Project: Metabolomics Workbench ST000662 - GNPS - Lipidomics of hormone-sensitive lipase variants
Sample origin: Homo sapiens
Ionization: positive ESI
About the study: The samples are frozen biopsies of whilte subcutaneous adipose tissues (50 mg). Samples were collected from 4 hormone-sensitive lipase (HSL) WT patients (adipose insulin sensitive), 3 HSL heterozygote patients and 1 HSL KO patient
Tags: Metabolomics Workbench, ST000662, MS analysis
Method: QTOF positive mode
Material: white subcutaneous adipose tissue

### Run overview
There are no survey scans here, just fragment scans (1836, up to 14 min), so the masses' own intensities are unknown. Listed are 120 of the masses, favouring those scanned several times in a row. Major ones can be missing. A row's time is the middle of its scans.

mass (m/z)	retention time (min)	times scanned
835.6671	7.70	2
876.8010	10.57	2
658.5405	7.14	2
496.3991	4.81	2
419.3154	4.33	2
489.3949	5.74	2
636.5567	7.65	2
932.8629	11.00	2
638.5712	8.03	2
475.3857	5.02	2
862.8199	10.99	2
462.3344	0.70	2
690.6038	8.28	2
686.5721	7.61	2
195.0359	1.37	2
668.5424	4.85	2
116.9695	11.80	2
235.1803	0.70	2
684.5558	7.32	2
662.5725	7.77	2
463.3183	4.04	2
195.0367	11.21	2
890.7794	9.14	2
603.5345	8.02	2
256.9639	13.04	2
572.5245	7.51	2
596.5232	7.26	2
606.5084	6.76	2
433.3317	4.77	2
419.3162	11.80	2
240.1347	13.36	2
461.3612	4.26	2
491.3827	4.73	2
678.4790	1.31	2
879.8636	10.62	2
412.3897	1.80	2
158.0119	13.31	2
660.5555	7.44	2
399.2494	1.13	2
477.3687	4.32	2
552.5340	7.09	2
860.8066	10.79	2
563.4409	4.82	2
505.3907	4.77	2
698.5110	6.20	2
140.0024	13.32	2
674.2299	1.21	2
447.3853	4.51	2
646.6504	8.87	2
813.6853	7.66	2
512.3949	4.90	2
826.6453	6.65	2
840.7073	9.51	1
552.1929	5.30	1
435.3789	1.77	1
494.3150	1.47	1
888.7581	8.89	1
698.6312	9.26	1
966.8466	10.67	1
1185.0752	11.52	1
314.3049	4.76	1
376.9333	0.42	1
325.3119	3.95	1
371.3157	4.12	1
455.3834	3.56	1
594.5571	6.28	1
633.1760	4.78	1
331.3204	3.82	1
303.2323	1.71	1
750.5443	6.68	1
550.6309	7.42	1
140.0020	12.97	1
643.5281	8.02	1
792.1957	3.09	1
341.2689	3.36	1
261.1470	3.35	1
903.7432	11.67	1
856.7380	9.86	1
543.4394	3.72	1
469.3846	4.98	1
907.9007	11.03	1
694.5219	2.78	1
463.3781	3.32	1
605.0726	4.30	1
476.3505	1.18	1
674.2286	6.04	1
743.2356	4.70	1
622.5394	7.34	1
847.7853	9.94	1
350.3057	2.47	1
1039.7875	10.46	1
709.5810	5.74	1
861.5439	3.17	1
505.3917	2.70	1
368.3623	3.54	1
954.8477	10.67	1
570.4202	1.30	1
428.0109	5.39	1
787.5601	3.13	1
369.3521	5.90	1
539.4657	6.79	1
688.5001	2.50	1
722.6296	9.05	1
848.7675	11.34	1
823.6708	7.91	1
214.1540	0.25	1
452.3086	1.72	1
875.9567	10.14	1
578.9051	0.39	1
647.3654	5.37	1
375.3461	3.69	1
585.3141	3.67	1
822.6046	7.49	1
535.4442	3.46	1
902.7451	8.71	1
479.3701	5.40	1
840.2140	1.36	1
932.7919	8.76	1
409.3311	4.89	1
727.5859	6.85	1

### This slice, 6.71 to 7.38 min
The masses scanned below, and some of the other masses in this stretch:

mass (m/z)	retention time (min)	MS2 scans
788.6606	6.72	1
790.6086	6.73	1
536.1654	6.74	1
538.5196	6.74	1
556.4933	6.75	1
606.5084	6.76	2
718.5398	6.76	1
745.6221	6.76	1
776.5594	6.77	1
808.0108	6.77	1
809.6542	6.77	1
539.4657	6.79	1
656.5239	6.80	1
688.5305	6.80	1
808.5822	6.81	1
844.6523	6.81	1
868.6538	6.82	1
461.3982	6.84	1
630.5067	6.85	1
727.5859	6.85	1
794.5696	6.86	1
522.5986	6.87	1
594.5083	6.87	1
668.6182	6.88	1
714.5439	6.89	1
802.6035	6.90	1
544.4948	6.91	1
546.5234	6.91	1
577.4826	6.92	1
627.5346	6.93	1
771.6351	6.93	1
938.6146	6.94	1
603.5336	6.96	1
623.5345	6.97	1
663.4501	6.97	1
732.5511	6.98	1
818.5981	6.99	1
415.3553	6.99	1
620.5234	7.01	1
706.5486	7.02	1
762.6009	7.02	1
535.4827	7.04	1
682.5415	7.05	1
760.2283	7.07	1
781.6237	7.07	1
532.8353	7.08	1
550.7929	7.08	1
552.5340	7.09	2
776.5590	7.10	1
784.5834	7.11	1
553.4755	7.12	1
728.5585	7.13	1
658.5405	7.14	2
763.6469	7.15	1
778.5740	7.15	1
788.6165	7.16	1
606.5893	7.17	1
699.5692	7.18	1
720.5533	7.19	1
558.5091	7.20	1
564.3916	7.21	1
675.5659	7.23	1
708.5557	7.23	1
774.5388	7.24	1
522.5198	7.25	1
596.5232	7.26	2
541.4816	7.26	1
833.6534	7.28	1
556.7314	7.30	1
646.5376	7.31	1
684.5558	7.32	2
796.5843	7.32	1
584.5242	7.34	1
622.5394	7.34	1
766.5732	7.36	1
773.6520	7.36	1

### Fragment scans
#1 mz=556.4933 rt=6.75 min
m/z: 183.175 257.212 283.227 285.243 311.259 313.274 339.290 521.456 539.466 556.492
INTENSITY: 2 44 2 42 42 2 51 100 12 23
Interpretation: DG 30:1, C33H62O5, [M+NH4]+; diacylglycerol by its class-specific fragments.
Annotated peaks:
257.212: C15H29O3+
285.243: C17H33O3+
311.259: C19H35O3+
339.290: C21H39O3+
521.456: C33H61O4+ loss of H2O + NH3
539.466: C33H63O5+ loss of NH3
556.492: precursor

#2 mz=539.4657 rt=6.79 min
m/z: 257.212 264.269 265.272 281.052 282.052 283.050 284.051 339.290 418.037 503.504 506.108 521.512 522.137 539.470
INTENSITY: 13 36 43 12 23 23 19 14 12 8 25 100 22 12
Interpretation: Appears at about the same time as scan 1, and the two masses fit one molecule, C33H62O5, as [M+NH4]+ there and [M+H]+ here. That would make the ion C33H63O5+.

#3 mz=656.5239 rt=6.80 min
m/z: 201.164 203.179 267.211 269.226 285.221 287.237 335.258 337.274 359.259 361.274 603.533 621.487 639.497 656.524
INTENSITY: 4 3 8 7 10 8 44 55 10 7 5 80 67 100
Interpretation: Fragments are those of a diacylglycerol. Mass fits DG 38:7, C41H66O5, as [M+NH4]+. Only the total of carbons and double bonds is known.
Annotated peaks:
201.164: C15H21+
267.211: C20H27+
269.226: C20H29+
285.221: C20H29O+
287.237: C20H31O+
335.258: C21H35O3+
337.274: C21H37O3+
359.259: C23H35O3+
361.274: C23H37O3+
621.487: C41H65O4+ loss of H2O + NH3
639.497: C41H67O5+ loss of NH3
656.524: precursor

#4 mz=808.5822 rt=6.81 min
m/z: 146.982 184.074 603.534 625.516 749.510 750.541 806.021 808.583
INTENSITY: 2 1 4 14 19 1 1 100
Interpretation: Best ion formula, uncertain: C44H84NNaO8P+. (p = 0.64). Likely class: Glycerophospholipids.
Annotated peaks:
146.982: C2H5NaO4P+
749.510: C41H75NaO8P+ loss of C3H9N
808.583: precursor

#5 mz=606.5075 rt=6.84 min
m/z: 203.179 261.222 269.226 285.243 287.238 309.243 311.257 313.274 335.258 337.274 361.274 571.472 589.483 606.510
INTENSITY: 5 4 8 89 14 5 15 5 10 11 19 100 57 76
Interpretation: DG 34:4, C37H64O5, [M+NH4]+; diacylglycerol by its class-specific fragments. Sum composition; the individual chains are not resolved.
Annotated peaks:
203.179: C15H23+
261.222: C18H29O+
269.226: C20H29+
285.243: C17H33O3+
287.238: C20H31O+
309.243: C19H33O3+
311.257: C19H35O3+
313.274: C19H37O3+
335.258: C21H35O3+
337.274: C21H37O3+
361.274: C23H37O3+
571.472: C37H63O4+ loss of H2O + NH3
589.483: C37H65O5+ loss of NH3
606.510: precursor

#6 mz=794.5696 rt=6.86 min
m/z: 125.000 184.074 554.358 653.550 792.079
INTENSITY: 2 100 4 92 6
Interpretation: Best ion formula, uncertain: C45H81NO8P+. (p = 0.82). Likely class: Glycerophospholipids.
Annotated peaks:
184.074: C5H15NO4P+

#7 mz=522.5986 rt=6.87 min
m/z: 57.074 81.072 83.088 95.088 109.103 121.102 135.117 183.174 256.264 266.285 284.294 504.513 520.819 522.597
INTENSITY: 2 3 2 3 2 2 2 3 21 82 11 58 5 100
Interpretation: Best ion formula, uncertain: C36H76N+.

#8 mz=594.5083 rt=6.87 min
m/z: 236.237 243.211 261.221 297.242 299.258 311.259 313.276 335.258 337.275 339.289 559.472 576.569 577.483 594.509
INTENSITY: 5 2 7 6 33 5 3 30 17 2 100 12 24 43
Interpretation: diacylglycerol; DG 33:3; C36H64O5; [M+NH4]+. Sum composition; the individual chains are not resolved.
Annotated peaks:
236.237: C16H30N+
261.221: C18H29O+
297.242: C18H33O3+
299.258: C18H35O3+
311.259: C19H35O3+
335.258: C21H35O3+
337.275: C21H37O3+
559.472: C36H63O4+ loss of H2O + NH3
577.483: C36H65O5+ loss of NH3
594.509: precursor

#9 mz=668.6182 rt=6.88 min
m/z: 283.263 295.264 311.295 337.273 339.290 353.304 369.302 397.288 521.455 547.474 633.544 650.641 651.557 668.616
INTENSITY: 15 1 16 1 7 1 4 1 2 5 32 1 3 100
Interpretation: Ion formula C41H82NO5+; adduct and structure open. (p = 0.94).
Annotated peaks:
283.263: C18H35O2+
311.295: C20H39O2+
339.290: C21H39O3+
369.302: C22H41O4+
668.616: precursor

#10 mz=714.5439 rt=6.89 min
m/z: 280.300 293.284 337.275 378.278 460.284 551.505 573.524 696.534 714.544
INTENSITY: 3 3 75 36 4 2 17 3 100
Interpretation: Best ion formula, uncertain: C40H77NO7P+.
Annotated peaks:
337.275: C21H37O3+
378.278: C19H41NO4P+
460.284: C23H43NO6P+
573.524: C38H69O3+
714.544: precursor

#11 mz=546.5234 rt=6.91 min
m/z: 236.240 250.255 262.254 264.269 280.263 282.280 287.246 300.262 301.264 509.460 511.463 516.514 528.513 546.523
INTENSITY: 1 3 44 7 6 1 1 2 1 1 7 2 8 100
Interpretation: A weak lead: Cer 36:2;O2, C36H69NO3, [M+H-H2O]+. (p = 0.59).
Annotated peaks:
262.254: C18H32N+
264.269: C18H34N+
280.263: C18H34NO+
516.514: C35H66NO+ loss of CH2O
528.513: C36H66NO+ loss of H2O
546.523: precursor

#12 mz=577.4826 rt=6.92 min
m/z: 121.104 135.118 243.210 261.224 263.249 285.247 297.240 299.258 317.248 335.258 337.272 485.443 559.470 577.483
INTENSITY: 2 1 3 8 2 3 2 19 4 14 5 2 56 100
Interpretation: Elutes with scan 8, and the two masses fit one molecule, C36H64O5, as [M+NH4]+ there and [M+H]+ here. That would make the ion C36H65O5+.

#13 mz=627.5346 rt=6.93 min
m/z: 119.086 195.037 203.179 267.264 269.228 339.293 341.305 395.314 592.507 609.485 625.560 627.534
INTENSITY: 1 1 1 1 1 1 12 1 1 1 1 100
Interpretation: Best ion formula, uncertain: C41H71O4+. (p = 0.81). Likely class: Glycerolipids.
Annotated peaks:
119.086: C9H11+
203.179: C15H23+
269.228: C20H29+
341.305: C21H41O3+
627.534: precursor

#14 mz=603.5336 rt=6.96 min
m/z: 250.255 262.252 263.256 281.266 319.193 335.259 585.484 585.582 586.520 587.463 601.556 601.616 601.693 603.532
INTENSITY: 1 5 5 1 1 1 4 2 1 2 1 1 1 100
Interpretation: Not annotated.

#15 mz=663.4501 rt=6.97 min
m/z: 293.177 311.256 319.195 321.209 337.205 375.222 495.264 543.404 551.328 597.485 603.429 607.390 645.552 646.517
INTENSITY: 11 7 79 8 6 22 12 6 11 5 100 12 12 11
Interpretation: Neutral losses: C4H8 to 607.390, C2H4O2 to 603.429.

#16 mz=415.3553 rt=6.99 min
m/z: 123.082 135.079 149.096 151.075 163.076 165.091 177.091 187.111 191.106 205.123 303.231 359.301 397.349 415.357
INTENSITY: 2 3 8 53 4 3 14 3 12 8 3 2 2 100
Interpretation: Ion formula C28H47O2+; adduct and structure open. (p = 0.99).
Annotated peaks:
123.082: C8H11O+
149.096: C10H13O+
151.075: C9H11O2+
163.076: C10H11O2+
165.091: C10H13O2+
177.091: C11H13O2+
187.111: C13H15O+
205.123: C13H17O2+
397.349: C28H45O+ loss of H2O
415.357: precursor
Chance of each structure for C28H46O2 [M+H]+:
CC(C)=CCCC(C)CCCC(C)CCCC1(C)CCc2cc(O)c(C)c(C)c2O1 (0.08)
CC(C)=CCCC(C)CCCC(C)CCCC1(C)CCc2c(C)c(O)cc(C)c2O1 (0.07)
something else (0.85)

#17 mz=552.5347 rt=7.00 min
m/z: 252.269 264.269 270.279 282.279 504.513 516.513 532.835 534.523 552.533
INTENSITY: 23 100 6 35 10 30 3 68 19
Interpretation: Cer 18:1;O2/17:0, C35H69NO3, [M+H]+; ceramide by its class-specific fragments.
Annotated peaks:
252.269: C17H34N+
264.269: C18H34N+
270.279: C17H36NO+
282.279: C18H36NO+
504.513: C34H66NO+ loss of CH4O2
516.513: C35H66NO+ loss of 2 H2O
534.523: C35H68NO2+ loss of H2O
552.533: precursor

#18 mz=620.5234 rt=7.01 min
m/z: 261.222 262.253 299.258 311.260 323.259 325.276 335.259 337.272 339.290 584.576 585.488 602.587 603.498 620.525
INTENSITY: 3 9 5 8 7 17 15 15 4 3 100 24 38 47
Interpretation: Best ion formula, uncertain: C38H70NO5+.
Annotated peaks:
262.253: C18H32N+
299.258: C18H35O3+
311.260: C19H35O3+
323.259: C20H35O3+
325.276: C20H37O3+
335.259: C21H35O3+
585.488: C38H65O4+ loss of H2O + NH3
603.498: C38H67O5+ loss of NH3
620.525: precursor

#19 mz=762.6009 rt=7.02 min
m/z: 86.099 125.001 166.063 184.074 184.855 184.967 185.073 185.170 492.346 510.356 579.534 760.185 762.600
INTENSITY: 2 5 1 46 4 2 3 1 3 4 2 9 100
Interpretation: Level 3: PC 34:0 | C42H84NO8P | [M+H]+.
Annotated peaks:
125.001: C2H6O4P+
184.074: C5H15NO4P+
492.346: C25H51NO6P+
510.356: C25H53NO7P+
762.600: precursor

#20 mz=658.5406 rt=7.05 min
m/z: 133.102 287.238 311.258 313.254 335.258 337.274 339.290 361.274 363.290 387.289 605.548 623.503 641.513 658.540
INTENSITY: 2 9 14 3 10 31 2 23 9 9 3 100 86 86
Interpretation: [M+NH4]+ of DG 38:6, C41H68O5 (rule-based lipid annotation). Sum composition; the individual chains are not resolved.
Annotated peaks:
287.238: C20H31O+
311.258: C19H35O3+
335.258: C21H35O3+
337.274: C21H37O3+
361.274: C23H37O3+
363.290: C23H39O3+
387.289: C25H39O3+
623.503: C41H67O4+ loss of H2O + NH3
641.513: C41H69O5+ loss of NH3
658.540: precursor

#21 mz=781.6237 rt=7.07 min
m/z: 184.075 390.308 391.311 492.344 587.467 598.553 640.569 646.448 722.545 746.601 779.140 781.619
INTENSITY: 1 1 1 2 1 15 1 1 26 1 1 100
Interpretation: Likely formula C43H87N2O6P ([M+Na]+, ion C43H87N2NaO6P+). (p = 0.95). Likely class: Sphingolipids.
Annotated peaks:
598.553: C38H73NNaO2+
722.545: C40H78NNaO6P+ loss of C3H9N
781.619: precursor

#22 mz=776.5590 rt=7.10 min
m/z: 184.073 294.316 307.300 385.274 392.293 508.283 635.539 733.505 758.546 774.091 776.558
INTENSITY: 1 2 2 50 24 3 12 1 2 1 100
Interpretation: A weak lead: PE O-40:7, C45H78NO7P, [M+H]+. (p = 0.51).
Annotated peaks:
392.293: C20H43NO4P+
508.283: C27H43NO6P+
776.558: precursor

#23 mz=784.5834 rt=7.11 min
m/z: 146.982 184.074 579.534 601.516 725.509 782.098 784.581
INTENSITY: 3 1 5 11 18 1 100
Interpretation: Appears at about the same time as scan 19, and together they fit one molecule, C42H84NO8P, as [M+H]+ there and [M+Na]+ here. That would make the ion C42H84NNaO8P+.
Annotated peaks:
146.982: C2H5NaO4P+
601.516: C37H70NaO4+
725.509: C39H75NaO8P+ loss of C3H9N
784.581: precursor

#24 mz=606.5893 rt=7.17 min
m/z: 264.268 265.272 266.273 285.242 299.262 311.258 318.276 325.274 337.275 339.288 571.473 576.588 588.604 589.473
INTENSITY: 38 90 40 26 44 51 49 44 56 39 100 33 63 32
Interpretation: No annotation.

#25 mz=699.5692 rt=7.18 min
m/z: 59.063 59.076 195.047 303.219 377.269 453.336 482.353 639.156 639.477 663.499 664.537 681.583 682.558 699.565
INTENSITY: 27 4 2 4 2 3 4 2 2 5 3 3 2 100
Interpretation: Best ion formula, uncertain: C43H75N2O5+. This ion alone may not settle the call.

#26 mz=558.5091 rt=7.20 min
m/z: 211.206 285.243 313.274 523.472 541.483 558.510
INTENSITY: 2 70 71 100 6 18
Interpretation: [M+NH4]+ of DG 14:0_16:0, C33H64O5 (rule-based lipid annotation).
Annotated peaks:
285.243: C17H33O3+
313.274: C19H37O3+
523.472: C33H63O4+ loss of H2O + NH3
541.483: C33H65O5+ loss of NH3
558.510: precursor

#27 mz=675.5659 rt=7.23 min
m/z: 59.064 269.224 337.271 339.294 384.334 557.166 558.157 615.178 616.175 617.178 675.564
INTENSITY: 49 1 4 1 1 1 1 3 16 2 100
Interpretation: Ion formula C41H75N2O5+; adduct and structure open. This ion alone may not settle the call.

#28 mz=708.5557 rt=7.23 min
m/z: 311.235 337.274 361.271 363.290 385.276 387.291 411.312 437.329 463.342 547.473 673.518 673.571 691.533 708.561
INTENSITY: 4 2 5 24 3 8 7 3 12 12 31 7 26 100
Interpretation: Lipid: DG 42:9 (C45H70O5, [M+NH4]+).
Annotated peaks:
337.274: C21H37O3+
363.290: C23H39O3+
385.276: C25H37O3+
387.291: C25H39O3+
411.312: C24H43O5+
463.342: C28H47O5+
547.473: C35H63O4+
673.518: C45H69O4+ loss of H2O + NH3
691.533: C45H71O5+ loss of NH3
708.561: precursor

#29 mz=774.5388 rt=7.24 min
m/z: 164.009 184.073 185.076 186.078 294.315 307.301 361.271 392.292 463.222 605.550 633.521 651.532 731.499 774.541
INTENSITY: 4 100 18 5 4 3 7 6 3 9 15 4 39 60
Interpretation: Ion formula C43H78NNaO7P+; adduct and structure open. (p = 0.96). Likely class: Glycerophospholipids. This ion alone may not settle the call.
Annotated peaks:
164.009: C2H8NNaO4P+
361.271: C21H38NaO3+
633.521: C41H70NaO3+
731.499: C41H73NaO7P+ loss of C2H5N
774.541: precursor

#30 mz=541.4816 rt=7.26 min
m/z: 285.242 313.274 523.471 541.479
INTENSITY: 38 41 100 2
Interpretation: Elutes with scan 26, and the two masses fit one molecule, C33H64O5, as [M+NH4]+ there and [M+H]+ here. That would make the ion C33H65O5+.
Annotated peaks:
285.242: C17H33O3+
313.274: C19H37O3+
523.471: C33H63O4+ loss of H2O
541.479: precursor

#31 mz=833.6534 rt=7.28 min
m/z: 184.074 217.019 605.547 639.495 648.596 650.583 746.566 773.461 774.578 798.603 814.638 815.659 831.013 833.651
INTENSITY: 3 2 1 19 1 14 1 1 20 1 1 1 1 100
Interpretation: Probably SM 42:3;O2, C47H91N2O6P, as [M+Na]+.

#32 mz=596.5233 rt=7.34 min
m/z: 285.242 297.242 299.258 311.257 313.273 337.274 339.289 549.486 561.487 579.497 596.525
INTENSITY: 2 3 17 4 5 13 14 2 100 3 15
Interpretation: Likely formula C36H66O5 ([M+NH4]+, ion C36H70NO5+). (p = 0.97). Likely class: Glycerolipids.
Annotated peaks:
299.258: C18H35O3+
313.273: C19H37O3+
337.274: C21H37O3+
339.289: C21H39O3+
561.487: C36H65O4+ loss of H2O + NH3
596.525: precursor

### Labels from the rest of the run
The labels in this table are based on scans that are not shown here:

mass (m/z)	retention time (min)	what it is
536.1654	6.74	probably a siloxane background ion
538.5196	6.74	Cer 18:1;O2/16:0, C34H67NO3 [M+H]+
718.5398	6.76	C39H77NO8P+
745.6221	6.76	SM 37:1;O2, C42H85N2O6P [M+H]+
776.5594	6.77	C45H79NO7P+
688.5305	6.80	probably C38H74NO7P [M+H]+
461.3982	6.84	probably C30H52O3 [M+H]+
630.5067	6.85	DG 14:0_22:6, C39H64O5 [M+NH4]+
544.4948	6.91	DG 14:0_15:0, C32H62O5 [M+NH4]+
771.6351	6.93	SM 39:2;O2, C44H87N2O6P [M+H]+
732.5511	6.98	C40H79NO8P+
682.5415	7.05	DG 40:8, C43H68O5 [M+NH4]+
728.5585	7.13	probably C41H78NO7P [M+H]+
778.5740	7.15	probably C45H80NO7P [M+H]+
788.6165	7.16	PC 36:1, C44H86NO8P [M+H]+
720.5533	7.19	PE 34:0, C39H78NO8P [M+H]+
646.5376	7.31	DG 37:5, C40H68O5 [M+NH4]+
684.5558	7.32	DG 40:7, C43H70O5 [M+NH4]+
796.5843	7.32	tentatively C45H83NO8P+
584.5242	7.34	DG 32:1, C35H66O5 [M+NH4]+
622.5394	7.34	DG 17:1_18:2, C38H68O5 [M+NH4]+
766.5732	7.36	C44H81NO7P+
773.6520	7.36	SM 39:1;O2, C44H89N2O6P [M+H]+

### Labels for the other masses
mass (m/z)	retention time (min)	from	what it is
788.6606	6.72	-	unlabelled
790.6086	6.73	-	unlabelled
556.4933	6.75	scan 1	DG 30:1, C33H62O5 [M+NH4]+
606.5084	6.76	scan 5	DG 34:4, C37H64O5 [M+NH4]+
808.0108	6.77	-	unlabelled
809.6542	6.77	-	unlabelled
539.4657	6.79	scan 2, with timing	probably [M+H]+ of the molecule that gives 556.4933 (DG 30:1)
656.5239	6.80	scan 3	DG 38:7, C41H66O5 [M+NH4]+
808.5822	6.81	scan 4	tentatively C44H84NNaO8P+
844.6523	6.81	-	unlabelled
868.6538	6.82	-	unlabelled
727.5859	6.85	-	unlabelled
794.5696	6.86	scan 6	tentatively C45H81NO8P+
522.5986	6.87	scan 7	tentatively C36H76N+
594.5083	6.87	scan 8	DG 33:3, C36H64O5 [M+NH4]+
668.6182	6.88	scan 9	C41H82NO5+
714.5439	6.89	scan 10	tentatively C40H77NO7P+
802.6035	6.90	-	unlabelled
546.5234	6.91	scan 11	tentatively Cer 36:2;O2, C36H69NO3 [M+H-H2O]+
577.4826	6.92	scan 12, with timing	probably [M+H]+ of the molecule that gives 594.5083 (DG 33:3)
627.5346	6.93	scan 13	tentatively C41H71O4+
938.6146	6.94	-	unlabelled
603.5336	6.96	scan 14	unlabelled
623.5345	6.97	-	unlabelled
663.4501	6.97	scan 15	unlabelled
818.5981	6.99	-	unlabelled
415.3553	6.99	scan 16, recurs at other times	C28H47O2+ (perhaps background, or a peak's tail)
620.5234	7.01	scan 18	tentatively C38H70NO5+
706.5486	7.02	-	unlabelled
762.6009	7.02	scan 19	PC 34:0, C42H84NO8P [M+H]+
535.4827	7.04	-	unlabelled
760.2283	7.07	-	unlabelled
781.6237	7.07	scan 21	probably C43H87N2O6P [M+Na]+
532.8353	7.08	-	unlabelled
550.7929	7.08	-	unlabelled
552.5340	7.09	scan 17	Cer 18:1;O2/17:0, C35H69NO3 [M+H]+
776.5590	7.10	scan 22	tentatively PE O-40:7, C45H78NO7P [M+H]+
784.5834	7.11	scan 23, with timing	probably [M+Na]+ of the molecule that gives 762.6009 (PC 34:0)
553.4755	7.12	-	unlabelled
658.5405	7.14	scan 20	DG 38:6, C41H68O5 [M+NH4]+
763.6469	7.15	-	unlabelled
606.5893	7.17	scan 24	unlabelled
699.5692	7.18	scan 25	tentatively C43H75N2O5+
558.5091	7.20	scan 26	DG 14:0_16:0, C33H64O5 [M+NH4]+
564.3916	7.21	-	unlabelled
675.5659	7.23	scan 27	probably C41H75N2O5+
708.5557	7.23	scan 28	DG 42:9, C45H70O5 [M+NH4]+
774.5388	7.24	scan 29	probably C43H78NNaO7P+
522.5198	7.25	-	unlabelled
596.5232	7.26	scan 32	probably C36H66O5 [M+NH4]+
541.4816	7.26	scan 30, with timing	probably [M+H]+ of the molecule that gives 558.5091 (DG 14:0_16:0)
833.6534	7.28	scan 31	likely SM 42:3;O2, C47H91N2O6P [M+Na]+
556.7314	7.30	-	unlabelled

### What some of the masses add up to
- At 6.75 min, 2 masses probably come from one molecule, DG 30:1 (C33H62O5): 556.4933 [M+NH4]+ and 539.4657 [M+H]+.
- At 6.87 min, 2 masses probably come from one molecule, DG 33:3 (C36H64O5): 594.5083 [M+NH4]+ and 577.4826 [M+H]+.
- At 7.02 min, 2 masses probably come from one molecule, PC 34:0 (C42H84NO8P): 762.6009 [M+H]+ and 784.5834 [M+Na]+.
- At 7.20 min, 2 masses probably come from one molecule, DG 14:0_16:0 (C33H64O5): 558.5091 [M+NH4]+ and 541.4816 [M+H]+.